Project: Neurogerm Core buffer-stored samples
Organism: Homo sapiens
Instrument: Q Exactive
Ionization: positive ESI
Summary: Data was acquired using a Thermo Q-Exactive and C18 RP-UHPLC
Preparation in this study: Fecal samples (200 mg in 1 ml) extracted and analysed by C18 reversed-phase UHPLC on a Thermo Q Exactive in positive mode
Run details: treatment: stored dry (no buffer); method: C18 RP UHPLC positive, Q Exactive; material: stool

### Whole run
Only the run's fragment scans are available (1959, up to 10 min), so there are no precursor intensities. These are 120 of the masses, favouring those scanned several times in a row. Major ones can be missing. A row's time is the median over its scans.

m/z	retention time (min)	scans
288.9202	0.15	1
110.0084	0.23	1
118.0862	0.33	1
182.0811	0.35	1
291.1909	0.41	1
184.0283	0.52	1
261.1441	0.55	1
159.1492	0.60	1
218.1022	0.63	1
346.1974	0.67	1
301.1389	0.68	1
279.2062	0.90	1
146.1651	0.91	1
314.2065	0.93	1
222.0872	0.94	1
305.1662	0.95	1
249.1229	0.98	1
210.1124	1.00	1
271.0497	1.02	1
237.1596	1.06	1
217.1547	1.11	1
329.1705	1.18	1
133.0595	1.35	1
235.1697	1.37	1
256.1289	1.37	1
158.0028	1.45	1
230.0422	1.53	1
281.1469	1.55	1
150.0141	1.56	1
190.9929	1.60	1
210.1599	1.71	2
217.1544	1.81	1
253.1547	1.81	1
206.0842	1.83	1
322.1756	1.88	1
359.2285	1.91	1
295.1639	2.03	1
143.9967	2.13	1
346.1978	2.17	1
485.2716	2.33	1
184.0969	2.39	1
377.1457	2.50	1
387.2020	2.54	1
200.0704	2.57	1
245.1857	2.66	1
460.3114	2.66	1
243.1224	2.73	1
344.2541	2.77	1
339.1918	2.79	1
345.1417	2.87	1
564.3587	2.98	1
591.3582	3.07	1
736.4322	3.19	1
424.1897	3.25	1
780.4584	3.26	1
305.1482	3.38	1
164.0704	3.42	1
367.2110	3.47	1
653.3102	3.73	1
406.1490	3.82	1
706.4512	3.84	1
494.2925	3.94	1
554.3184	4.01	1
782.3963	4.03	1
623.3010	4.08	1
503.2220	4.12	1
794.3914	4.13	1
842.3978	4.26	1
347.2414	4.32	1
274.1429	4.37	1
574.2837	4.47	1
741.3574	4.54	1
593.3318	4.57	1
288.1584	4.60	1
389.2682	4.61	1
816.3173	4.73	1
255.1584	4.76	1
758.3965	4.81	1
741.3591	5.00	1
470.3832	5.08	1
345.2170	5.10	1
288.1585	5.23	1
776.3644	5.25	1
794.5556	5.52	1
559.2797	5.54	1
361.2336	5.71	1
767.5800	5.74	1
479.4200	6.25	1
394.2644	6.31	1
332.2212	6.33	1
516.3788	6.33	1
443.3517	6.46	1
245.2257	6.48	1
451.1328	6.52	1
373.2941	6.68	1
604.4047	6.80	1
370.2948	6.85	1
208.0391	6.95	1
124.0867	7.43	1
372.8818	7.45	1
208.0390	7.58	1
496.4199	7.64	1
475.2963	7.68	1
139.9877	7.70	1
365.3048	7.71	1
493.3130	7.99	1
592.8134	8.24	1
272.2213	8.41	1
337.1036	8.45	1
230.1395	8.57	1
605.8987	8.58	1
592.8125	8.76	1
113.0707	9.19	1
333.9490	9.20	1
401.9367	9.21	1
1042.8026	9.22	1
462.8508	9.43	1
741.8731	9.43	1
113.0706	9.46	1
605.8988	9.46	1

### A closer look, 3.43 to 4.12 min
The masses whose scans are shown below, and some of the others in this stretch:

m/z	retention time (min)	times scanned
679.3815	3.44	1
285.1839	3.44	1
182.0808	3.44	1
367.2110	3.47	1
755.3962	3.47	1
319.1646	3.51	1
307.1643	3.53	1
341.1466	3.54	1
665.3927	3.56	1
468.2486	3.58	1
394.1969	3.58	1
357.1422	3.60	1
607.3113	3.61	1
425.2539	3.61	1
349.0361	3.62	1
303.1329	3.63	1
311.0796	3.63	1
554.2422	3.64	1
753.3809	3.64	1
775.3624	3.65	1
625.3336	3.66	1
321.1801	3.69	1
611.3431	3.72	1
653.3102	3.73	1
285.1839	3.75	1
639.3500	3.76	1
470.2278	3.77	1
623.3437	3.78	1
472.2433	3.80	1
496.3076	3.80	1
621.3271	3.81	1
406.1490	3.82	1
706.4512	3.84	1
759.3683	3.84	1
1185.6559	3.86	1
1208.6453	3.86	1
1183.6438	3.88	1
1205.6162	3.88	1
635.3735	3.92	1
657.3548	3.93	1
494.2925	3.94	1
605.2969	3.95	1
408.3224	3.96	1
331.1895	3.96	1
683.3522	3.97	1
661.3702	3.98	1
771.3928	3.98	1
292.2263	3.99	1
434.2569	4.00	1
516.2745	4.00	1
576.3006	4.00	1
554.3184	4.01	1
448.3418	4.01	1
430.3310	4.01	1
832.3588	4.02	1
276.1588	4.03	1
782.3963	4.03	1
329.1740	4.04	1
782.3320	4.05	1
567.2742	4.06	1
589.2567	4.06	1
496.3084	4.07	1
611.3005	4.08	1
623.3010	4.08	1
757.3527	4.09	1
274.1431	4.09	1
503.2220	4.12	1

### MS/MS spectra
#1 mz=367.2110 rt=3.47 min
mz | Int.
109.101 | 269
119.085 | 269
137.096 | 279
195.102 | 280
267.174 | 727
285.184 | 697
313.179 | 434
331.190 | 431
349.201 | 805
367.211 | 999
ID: Ion formula C20H31O6+; adduct and structure open.
Peak assignments:
109.101 C8H13+
119.085 C9H11+
137.096 C9H13O+
195.102 C11H15O3+ loss of C9H16O3
267.174 C19H23O+
285.184 C19H25O2+
313.179 C20H25O3+ loss of 3 H2O
331.190 C20H27O4+ loss of 2 H2O
349.201 C20H29O5+ loss of H2O
367.211 C20H31O6+ (precursor)

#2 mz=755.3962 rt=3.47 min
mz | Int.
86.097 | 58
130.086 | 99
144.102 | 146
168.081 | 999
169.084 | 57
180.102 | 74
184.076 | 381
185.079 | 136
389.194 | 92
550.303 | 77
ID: Low-mass fragments fit 144.102 C7H14NO2+, 130.086 C6H12NO2+, 86.097 C5H12N+. No confident formula. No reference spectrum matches.

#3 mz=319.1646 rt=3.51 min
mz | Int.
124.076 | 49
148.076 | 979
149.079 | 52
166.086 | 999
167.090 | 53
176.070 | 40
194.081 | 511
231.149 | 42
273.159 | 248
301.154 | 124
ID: C17H23N2O4+; most likely C17H22N2O4 as [M+H]+. No structure assigned.
Peak assignments:
124.076 C7H10NO+ loss of C10H13NO3
148.076 C9H10NO+ loss of C8H13NO3
166.086 C9H12NO2+ loss of C8H11NO2
194.081 C10H12NO3+ loss of C7H11NO
231.149 C14H19N2O+ loss of C3H4O3
273.159 C16H21N2O2+ loss of CH2O2
301.154 C17H21N2O3+ loss of H2O

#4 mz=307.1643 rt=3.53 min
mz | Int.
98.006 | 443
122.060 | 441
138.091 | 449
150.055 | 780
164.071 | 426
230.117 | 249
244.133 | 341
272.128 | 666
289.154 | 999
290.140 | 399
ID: Ion formula C16H23N2O4+; adduct and structure open.
Peak assignments:
122.060 C7H8NO+ loss of C9H15NO3
138.091 C8H12NO+ loss of C8H11NO3
150.055 C8H8NO2+ loss of C8H15NO2
164.071 C9H10NO2+ loss of C7H13NO2
230.117 C14H16NO2+ loss of C2H7NO2
244.133 C15H18NO2+ loss of CH5NO2
272.128 C16H18NO3+ loss of H2O + NH3
289.154 C16H21N2O3+ loss of H2O

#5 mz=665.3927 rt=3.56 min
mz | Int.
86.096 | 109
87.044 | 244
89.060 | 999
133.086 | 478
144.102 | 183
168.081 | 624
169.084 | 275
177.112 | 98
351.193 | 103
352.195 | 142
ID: Low-mass fragments fit 144.102 C7H14NO2+, 133.086 C6H13O3+, 89.060 C4H9O2+, 87.044 C4H7O2+, 86.096 C5H12N+. Commonly read as 133.086 (polyethylene glycol unit), 89.060 (polyethylene glycol unit), though other structures fit. No confident formula. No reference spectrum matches.

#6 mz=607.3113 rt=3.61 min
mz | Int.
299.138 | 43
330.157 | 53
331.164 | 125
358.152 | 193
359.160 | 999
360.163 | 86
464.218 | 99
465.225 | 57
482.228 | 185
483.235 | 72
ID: C33H43N4O7+; most likely C33H42N4O7 as [M+H]+. No structure assigned. Class: Tetrapyrroles and derivatives.
Peak assignments:
299.138 C17H19N2O3+
331.164 C18H23N2O4+
358.152 C19H22N2O5+•
359.160 C19H23N2O5+
464.218 C26H30N3O5+ loss of C7H13NO2
482.228 C26H32N3O6+ loss of C7H11NO

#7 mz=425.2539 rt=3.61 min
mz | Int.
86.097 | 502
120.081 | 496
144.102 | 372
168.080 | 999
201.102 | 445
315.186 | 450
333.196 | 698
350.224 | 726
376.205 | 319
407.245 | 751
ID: Best ion formula, uncertain: C24H33N4O3+.
Peak assignments:
86.097 C5H12N+
120.081 C8H10N+
144.102 C7H14NO2+
168.080 C12H10N+
201.102 C12H13N2O+
315.186 C22H23N2+
333.196 C22H25N2O+ loss of C2H8N2O2
350.224 C22H28N3O+ loss of C2H5NO2
407.245 C24H31N4O2+ loss of H2O

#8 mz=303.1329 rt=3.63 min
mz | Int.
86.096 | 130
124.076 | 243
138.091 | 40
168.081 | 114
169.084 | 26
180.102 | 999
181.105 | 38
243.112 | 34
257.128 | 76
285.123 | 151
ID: C16H19N2O4+; most likely C16H18N2O4 as [M+H]+. No structure assigned.
Peak assignments:
86.096 C5H12N+
124.076 C7H10NO+ loss of C9H9NO3
138.091 C8H12NO+ loss of C8H7NO3
168.081 C12H10N+ loss of C4H9NO4
180.102 C10H14NO2+ loss of C6H5NO2
257.128 C15H17N2O2+ loss of CH2O2
285.123 C16H17N2O3+ loss of H2O

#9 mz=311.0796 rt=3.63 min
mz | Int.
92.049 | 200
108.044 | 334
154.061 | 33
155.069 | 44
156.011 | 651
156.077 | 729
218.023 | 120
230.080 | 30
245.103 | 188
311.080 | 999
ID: Neutral formula C12H14N4O4S ([M+H]+); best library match Sulfadimethoxine, SMILES COc1cc(NS(=O)(=O)c2ccc(N)cc2)nc(OC)n1. Alternative with the same formula: Sulfadoxine (COc1ncnc(NS(=O)(=O)c2ccc(N)cc2)c1OC).
Peak assignments:
92.049 C6H6N+
108.044 C6H6NO+
154.061 C6H8N3O2+ loss of C6H7NO2S
156.011 C6H6NO2S+ loss of C6H9N3O2
156.077 C6H10N3O2+ loss of C6H5NO2S
218.023 C6H8N3O4S+ loss of C6H7N
245.103 C12H13N4O2+ loss of H2O2S
311.080 C12H15N4O4S+ (precursor)

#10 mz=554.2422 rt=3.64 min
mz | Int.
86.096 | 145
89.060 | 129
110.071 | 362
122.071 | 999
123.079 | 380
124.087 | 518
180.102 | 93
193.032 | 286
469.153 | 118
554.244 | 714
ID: Low-mass fragments fit 122.071 C6H8N3+, 110.071 C5H8N3+, 89.060 C4H9O2+, 86.096 C5H12N+. Commonly read as 110.071 (histidine immonium), though other structures fit. Tentative formulas, best first: C28H36N5O5S+ 0.14. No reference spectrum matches.

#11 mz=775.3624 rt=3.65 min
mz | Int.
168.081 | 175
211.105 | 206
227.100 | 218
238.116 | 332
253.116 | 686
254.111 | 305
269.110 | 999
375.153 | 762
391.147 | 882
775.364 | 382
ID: No confident formula. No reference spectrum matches.

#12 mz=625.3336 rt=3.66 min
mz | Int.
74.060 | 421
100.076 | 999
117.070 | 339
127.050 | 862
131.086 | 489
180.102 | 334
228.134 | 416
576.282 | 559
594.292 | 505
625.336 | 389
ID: Precursor loses CH5N to 594.292. Low-mass fragments fit 131.086 C10H11+, 127.050 C5H7N2O2+, 117.070 C9H9+, 100.076 C5H10NO+, 74.060 C3H8NO+. Tentative formulas, best first: C31H49N2O11+ 0.33. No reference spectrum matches.

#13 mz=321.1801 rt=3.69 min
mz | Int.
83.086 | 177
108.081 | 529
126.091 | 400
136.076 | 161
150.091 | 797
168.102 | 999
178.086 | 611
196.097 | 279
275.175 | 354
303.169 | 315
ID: C17H25N2O4+; most likely C17H24N2O4 as [M+H]+. No structure assigned.
Peak assignments:
83.086 C6H11+
108.081 C7H10N+
126.091 C7H12NO+ loss of C10H13NO3
136.076 C8H10NO+ loss of C9H15NO3
150.091 C9H12NO+ loss of C8H13NO3
168.102 C9H14NO2+ loss of C8H11NO2
178.086 C10H12NO2+ loss of C7H13NO2
196.097 C10H14NO3+ loss of C7H11NO
275.175 C16H23N2O2+ loss of CH2O2
303.169 C17H23N2O3+ loss of H2O

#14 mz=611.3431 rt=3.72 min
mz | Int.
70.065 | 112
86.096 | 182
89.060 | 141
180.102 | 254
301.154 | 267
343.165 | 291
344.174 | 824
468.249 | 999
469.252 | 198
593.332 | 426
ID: C33H47N4O7+; most likely C33H46N4O7 as [M+H]+. No structure assigned. Class: Tetrapyrroles and derivatives.
Peak assignments:
70.065 C4H8N+
86.096 C5H12N+
180.102 C10H14NO2+
301.154 C17H21N2O3+
343.165 C19H23N2O4+
344.174 C19H24N2O4+•
468.249 C26H34N3O5+ loss of C7H13NO2
593.332 C33H45N4O6+ loss of H2O

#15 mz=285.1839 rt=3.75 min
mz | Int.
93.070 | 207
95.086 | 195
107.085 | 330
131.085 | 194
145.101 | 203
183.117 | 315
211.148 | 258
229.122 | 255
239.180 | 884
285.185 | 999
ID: Ion formula C19H25O2+; adduct and structure open.
Peak assignments:
93.070 C7H9+ loss of C12H16O2
95.086 C7H11+ loss of C12H14O2
107.085 C8H11+ loss of C11H14O2
131.085 C10H11+ loss of C9H14O2
145.101 C11H13+ loss of C8H12O2
183.117 C14H15+ loss of C5H10O2
211.148 C16H19+ loss of C3H6O2
229.122 C15H17O2+ loss of C4H8
239.180 C18H23+ loss of CH2O2
285.185 C19H25O2+ (precursor)

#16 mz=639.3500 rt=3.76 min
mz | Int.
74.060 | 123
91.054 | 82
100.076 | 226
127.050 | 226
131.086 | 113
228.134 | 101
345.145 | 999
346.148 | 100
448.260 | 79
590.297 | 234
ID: Low-mass fragments fit 131.086 C10H11+, 127.050 C5H7N2O2+, 100.076 C5H10NO+, 91.054 C7H7+, 74.060 C3H8NO+. Tentative formulas, best first: C33H47N6O7+ 0.09. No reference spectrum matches.

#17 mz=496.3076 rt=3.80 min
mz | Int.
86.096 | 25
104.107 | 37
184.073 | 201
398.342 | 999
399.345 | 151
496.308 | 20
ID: Best ion formula, uncertain: C27H46NO5S+. Class: Steroids and steroid derivatives.
Peak assignments:
398.342 C27H44NO+ loss of H2O4S
496.308 C27H46NO5S+ (precursor)

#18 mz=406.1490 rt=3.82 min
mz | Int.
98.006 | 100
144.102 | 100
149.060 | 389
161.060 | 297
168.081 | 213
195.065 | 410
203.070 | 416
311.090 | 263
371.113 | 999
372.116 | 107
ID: Ion formula C20H24NO8+; adduct and structure open.
Peak assignments:
149.060 C9H9O2+
161.060 C10H9O2+
168.081 C12H10N+
195.065 C10H11O4+
203.070 C12H11O3+
311.090 C18H15O5+
371.113 C20H19O7+ loss of H2O + NH3

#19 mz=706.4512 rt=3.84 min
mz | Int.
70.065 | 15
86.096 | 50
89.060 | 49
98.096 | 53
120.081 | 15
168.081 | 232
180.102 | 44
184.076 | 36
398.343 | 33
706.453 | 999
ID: Low-mass fragments fit 120.081 C8H10N+, 98.096 C6H12N+, 89.060 C4H9O2+, 86.096 C5H12N+, 70.065 C4H8N+. Commonly read as 89.060 (polyethylene glycol unit), though other structures fit. No confident formula. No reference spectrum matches.

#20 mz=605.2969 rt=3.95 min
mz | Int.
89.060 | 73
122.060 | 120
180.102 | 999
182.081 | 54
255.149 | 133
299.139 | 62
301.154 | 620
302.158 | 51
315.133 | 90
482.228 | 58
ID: C33H41N4O7+; most likely C33H40N4O7 as [M+H]+. No structure assigned. Class: Tetrapyrroles and derivatives.
Peak assignments:
122.060 C7H8NO+
180.102 C10H14NO2+
182.081 C9H12NO3+
255.149 C16H19N2O+
299.139 C17H19N2O3+
301.154 C17H21N2O3+
315.133 C17H19N2O4+
482.228 C26H32N3O6+ loss of C7H9NO

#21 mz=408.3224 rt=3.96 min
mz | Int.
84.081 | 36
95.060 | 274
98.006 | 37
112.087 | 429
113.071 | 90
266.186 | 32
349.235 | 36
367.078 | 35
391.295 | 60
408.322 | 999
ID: C23H42N3O3+; most likely C23H41N3O3 as [M+H]+. No structure assigned. Class: Fatty Acyls.
Structure candidates for C23H41N3O3 [M+H]+, most likely first:
O=C(O)CCCCCCCCCCCCCCCCC(=O)NCCc1cnc[nH]1 (in silico) 11%
CCCCCCCCCCCCCCCCC(=O)NC(Cc1ncc[nH]1)C(=O)O 9%
2-(heptadecanoylamino)-3-(1H-imidazol-5-yl)propanoic acid, CCCCCCCCCCCCCCCCC(=O)NC(Cc1cnc[nH]1)C(=O)O (in silico) 3%
not listed 77%
Peak assignments:
84.081 C5H10N+
95.060 C5H7N2+
112.087 C5H10N3+
113.071 C5H9N2O+
266.186 C14H24N3O2+ loss of C9H18O
391.295 C23H39N2O3+ loss of NH3
408.322 C23H42N3O3+ (precursor)

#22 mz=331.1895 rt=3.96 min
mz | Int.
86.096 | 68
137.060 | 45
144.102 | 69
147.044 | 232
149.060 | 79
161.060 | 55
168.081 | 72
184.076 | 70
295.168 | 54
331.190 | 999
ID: Precursor loses 2 H2O to 295.168. Low-mass fragments fit 144.102 C7H14NO2+, 86.096 C5H12N+. No confident formula. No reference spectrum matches.

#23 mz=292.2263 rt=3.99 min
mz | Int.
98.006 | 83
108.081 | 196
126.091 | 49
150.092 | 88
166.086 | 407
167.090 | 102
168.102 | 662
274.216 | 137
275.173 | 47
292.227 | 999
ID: Ion formula C18H30NO2+; adduct and structure open.
Peak assignments:
108.081 C7H10N+ loss of C11H20O2
126.091 C7H12NO+ loss of C11H18O
150.092 C9H12NO+ loss of C9H18O
166.086 C9H12NO2+ loss of C9H18
168.102 C9H14NO2+ loss of C9H16
274.216 C18H28NO+ loss of H2O
292.227 C18H30NO2+ (precursor)

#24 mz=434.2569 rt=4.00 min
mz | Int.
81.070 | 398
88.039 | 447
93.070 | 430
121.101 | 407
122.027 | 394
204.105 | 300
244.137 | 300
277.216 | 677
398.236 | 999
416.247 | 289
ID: C21H40NO6S+; most likely C21H39NO6S as [M+H]+. No structure assigned.
Peak assignments:
81.070 C6H9+
88.039 C3H6NO2+
93.070 C7H9+
121.101 C9H13+
122.027 C3H8NO2S+
204.105 C9H18NO2S+
244.137 C12H22NO2S+ loss of C9H18O4
277.216 C18H29O2+
398.236 C21H36NO4S+ loss of 2 H2O
416.247 C21H38NO5S+ loss of H2O

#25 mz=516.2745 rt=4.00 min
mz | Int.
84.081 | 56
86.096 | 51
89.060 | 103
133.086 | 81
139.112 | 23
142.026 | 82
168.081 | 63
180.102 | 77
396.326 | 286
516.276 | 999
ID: Best ion formula, uncertain: C27H43NNaO5S+. This ion alone may not settle the call.
Peak assignments:
84.081 C5H10N+
86.096 C5H12N+
139.112 C9H15O+
142.026 C7H5NNaO+
180.102 C10H14NO2+
516.276 C27H43NNaO5S+ (precursor)

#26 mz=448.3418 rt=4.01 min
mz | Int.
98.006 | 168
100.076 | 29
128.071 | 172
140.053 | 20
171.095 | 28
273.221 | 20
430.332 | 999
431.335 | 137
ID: Ion formula C27H46NO4+; adduct and structure open. Class: Steroids and steroid derivatives.
Peak assignments:
128.071 C6H10NO2+
430.332 C27H44NO3+ loss of H2O

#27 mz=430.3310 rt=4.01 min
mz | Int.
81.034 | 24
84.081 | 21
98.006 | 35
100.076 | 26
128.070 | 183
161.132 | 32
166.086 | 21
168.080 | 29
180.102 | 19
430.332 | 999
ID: C27H44NO3+; most likely C27H43NO3 as [M+H]+. No structure assigned.
Peak assignments:
81.034 C5H5O+
84.081 C5H10N+
100.076 C5H10NO+
128.070 C6H10NO2+
161.132 C12H17+
166.086 C9H12NO2+
168.080 C12H10N+
180.102 C10H14NO2+
430.332 C27H44NO3+ (precursor)

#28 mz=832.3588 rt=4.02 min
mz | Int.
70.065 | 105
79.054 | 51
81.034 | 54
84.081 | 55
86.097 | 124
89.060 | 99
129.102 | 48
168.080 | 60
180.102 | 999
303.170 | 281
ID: Low-mass fragments fit 89.060 C4H9O2+, 86.097 C5H12N+, 84.081 C5H10N+, 81.034 C5H5O+, 79.054 C6H7+, 70.065 C4H8N+. No confident formula. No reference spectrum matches.

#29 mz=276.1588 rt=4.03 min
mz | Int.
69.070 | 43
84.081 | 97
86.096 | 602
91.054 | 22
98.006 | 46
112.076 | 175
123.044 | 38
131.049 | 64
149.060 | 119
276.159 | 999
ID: Ion formula C16H22NO3+; adduct and structure open.
Structure candidates for C16H21NO3 [M+H]+, most likely first:
O=C(CCC=Cc1ccc(O)c(O)c1)N1CCCCC1 (in silico) 13%
not listed 87%
Peak assignments:
69.070 C5H9+
84.081 C5H10N+ loss of C11H12O3
86.096 C5H12N+ loss of C11H10O3
112.076 C6H10NO+ loss of C10H12O2
123.044 C7H7O2+ loss of C9H15NO
131.049 C9H7O+ loss of C7H15NO2
149.060 C9H9O2+ loss of C7H13NO
276.159 C16H22NO3+ (precursor)

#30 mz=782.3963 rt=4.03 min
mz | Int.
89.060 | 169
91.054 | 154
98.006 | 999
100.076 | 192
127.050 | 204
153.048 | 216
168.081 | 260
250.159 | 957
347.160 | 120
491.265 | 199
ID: Low-mass fragments fit 127.050 C5H7N2O2+, 100.076 C5H10NO+, 91.054 C7H7+, 89.060 C4H9O2+. Commonly read as 91.054 (benzyl or tropylium), 89.060 (polyethylene glycol unit), though other structures fit. No confident formula. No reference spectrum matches.

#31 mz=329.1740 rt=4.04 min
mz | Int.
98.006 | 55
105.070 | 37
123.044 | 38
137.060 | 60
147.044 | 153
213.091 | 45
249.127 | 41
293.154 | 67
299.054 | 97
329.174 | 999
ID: Precursor loses 2 H2O to 293.154. Low-mass fragments fit 105.070 C8H9+. No confident formula. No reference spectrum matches.

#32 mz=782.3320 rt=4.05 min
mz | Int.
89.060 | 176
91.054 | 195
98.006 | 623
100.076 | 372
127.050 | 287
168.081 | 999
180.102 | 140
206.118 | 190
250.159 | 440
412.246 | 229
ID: Low-mass fragments fit 127.050 C5H7N2O2+, 100.076 C5H10NO+, 91.054 C7H7+, 89.060 C4H9O2+. Commonly read as 91.054 (benzyl or tropylium), 89.060 (polyethylene glycol unit), though other structures fit. No confident formula. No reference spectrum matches.

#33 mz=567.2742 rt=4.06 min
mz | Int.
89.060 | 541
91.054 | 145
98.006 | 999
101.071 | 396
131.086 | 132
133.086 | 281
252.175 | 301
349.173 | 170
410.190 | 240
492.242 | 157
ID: Best ion formula, uncertain: C29H39N6O4S+.
Structure candidates for C29H38N6O4S [M+H]+, most likely first:
CNC(=O)NC(CCN)C(=O)NC(CCC(Cc1ccccc1)NC(=O)OCc1cncs1)Cc1ccccc1 34%
not listed 66%
Peak assignments:
91.054 C7H7+
98.006 C4H4NS+
101.071 C4H9N2O+
131.086 C10H11+
349.173 C22H25N2S+
410.190 C23H28N3O2S+ loss of C6H11N3O2
492.242 C27H34N5O2S+ loss of C2H5NO2

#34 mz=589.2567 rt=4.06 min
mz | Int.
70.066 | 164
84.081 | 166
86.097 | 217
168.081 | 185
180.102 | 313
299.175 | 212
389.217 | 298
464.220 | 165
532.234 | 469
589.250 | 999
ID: Low-mass fragments fit 86.097 C5H12N+, 84.081 C5H10N+, 70.066 C4H8N+. Commonly read as 86.097 (leucine or isoleucine immonium), 84.081 (lysine or pipecolate immonium), 70.066 (proline immonium), though other structures fit. No confident formula. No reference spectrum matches.

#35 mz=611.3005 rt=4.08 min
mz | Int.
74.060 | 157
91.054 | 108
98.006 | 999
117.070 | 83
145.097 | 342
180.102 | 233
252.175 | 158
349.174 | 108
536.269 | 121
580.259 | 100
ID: Precursor loses C2H5NO2 to 536.269. Low-mass fragments fit 145.097 C6H13N2O2+, 117.070 C9H9+, 91.054 C7H7+, 74.060 C3H8NO+. No confident formula. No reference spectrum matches.

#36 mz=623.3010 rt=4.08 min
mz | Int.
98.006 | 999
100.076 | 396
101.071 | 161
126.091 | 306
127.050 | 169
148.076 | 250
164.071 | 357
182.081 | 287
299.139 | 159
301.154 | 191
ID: Best ion formula, uncertain: C32H43N6O5S+.
Peak assignments:
98.006 C4H4NS+
100.076 C5H10NO+
101.071 C4H9N2O+
126.091 C7H12NO+
127.050 C5H7N2O2+
148.076 C9H10NO+
164.071 C9H10NO2+
182.081 C9H12NO3+

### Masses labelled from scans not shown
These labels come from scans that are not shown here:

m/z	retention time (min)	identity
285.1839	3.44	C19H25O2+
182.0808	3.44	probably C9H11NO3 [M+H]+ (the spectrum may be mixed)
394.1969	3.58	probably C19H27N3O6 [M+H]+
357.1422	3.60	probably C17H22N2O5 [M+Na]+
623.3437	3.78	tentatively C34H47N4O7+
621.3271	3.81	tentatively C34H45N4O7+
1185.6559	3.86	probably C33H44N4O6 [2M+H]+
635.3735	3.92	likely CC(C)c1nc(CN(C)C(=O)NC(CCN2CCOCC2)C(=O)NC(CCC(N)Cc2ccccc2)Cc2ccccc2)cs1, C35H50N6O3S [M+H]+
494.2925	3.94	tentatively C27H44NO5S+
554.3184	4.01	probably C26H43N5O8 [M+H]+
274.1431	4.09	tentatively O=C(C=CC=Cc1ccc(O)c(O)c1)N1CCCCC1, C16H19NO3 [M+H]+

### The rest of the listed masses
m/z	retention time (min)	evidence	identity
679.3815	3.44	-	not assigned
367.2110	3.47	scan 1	C20H31O6+
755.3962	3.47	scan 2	not assigned
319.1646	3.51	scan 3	probably C17H22N2O4 [M+H]+
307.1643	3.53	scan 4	C16H23N2O4+
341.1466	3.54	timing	probably [M+Na]+ of the molecule that gives 319.1646 (C17H22N2O4)
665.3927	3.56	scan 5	not assigned
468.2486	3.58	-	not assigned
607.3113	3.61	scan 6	probably C33H42N4O7 [M+H]+
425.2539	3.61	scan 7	tentatively C24H33N4O3+
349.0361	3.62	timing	probably [M+K]+ of the molecule that gives 311.0796 (putatively Sulfadimethoxine or an isomer), often an added standard
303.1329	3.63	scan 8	probably C16H18N2O4 [M+H]+
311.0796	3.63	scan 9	putatively Sulfadimethoxine or an isomer, C12H14N4O4S [M+H]+, often an added standard
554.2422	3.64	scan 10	not assigned
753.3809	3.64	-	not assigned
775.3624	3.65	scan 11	not assigned
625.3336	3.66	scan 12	not assigned
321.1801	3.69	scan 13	probably C17H24N2O4 [M+H]+
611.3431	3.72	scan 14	probably C33H46N4O7 [M+H]+
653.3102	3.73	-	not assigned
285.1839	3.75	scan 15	C19H25O2+
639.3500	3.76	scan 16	not assigned
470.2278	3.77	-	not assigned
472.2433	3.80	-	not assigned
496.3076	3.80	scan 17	tentatively C27H46NO5S+
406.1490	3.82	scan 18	C20H24NO8+
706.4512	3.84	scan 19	not assigned
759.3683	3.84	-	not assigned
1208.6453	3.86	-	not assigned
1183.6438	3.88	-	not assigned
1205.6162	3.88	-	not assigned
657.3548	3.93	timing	probably [M+Na]+ of the molecule that gives 635.3735 (C35H50N6O3S)
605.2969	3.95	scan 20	probably C33H40N4O7 [M+H]+
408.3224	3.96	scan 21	probably C23H41N3O3 [M+H]+
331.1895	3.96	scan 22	not assigned
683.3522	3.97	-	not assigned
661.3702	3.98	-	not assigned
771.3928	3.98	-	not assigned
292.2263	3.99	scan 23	C18H30NO2+
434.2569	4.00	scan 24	probably C21H39NO6S [M+H]+
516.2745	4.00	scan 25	tentatively C27H43NNaO5S+
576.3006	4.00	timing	probably [M+Na]+ of the molecule that gives 554.3184 (C26H43N5O8)
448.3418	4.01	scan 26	C27H46NO4+
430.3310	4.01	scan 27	probably C27H43NO3 [M+H]+
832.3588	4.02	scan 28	not assigned
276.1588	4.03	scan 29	C16H22NO3+
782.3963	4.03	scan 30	not assigned
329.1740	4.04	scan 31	not assigned
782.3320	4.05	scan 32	not assigned
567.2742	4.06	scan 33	tentatively C29H39N6O4S+
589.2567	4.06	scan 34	not assigned
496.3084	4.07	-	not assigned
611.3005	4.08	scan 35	not assigned
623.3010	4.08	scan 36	tentatively C32H43N6O5S+
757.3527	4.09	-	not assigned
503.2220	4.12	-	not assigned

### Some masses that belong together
- At 3.51 min, 2 masses probably come from one molecule, C17H22N2O4: 319.1646 [M+H]+ and 341.1466 [M+Na]+.
- At 3.63 min, 2 masses probably come from one molecule, putatively Sulfadimethoxine or an isomer (C12H14N4O4S), often an added standard: 311.0796 [M+H]+ and 349.0361 [M+K]+.
- At 3.92 min, 2 masses probably come from one molecule, likely CC(C)c1nc(CN(C)C(=O)NC(CCN2CCOCC2)C(=O)NC(CCC(N)Cc2ccccc2)Cc2ccccc2)cs1 (C35H50N6O3S): 635.3735 [M+H]+ and 657.3548 [M+Na]+.
- At 4.01 min, 2 masses probably come from one molecule, C26H43N5O8: 554.3184 [M+H]+ and 576.3006 [M+Na]+.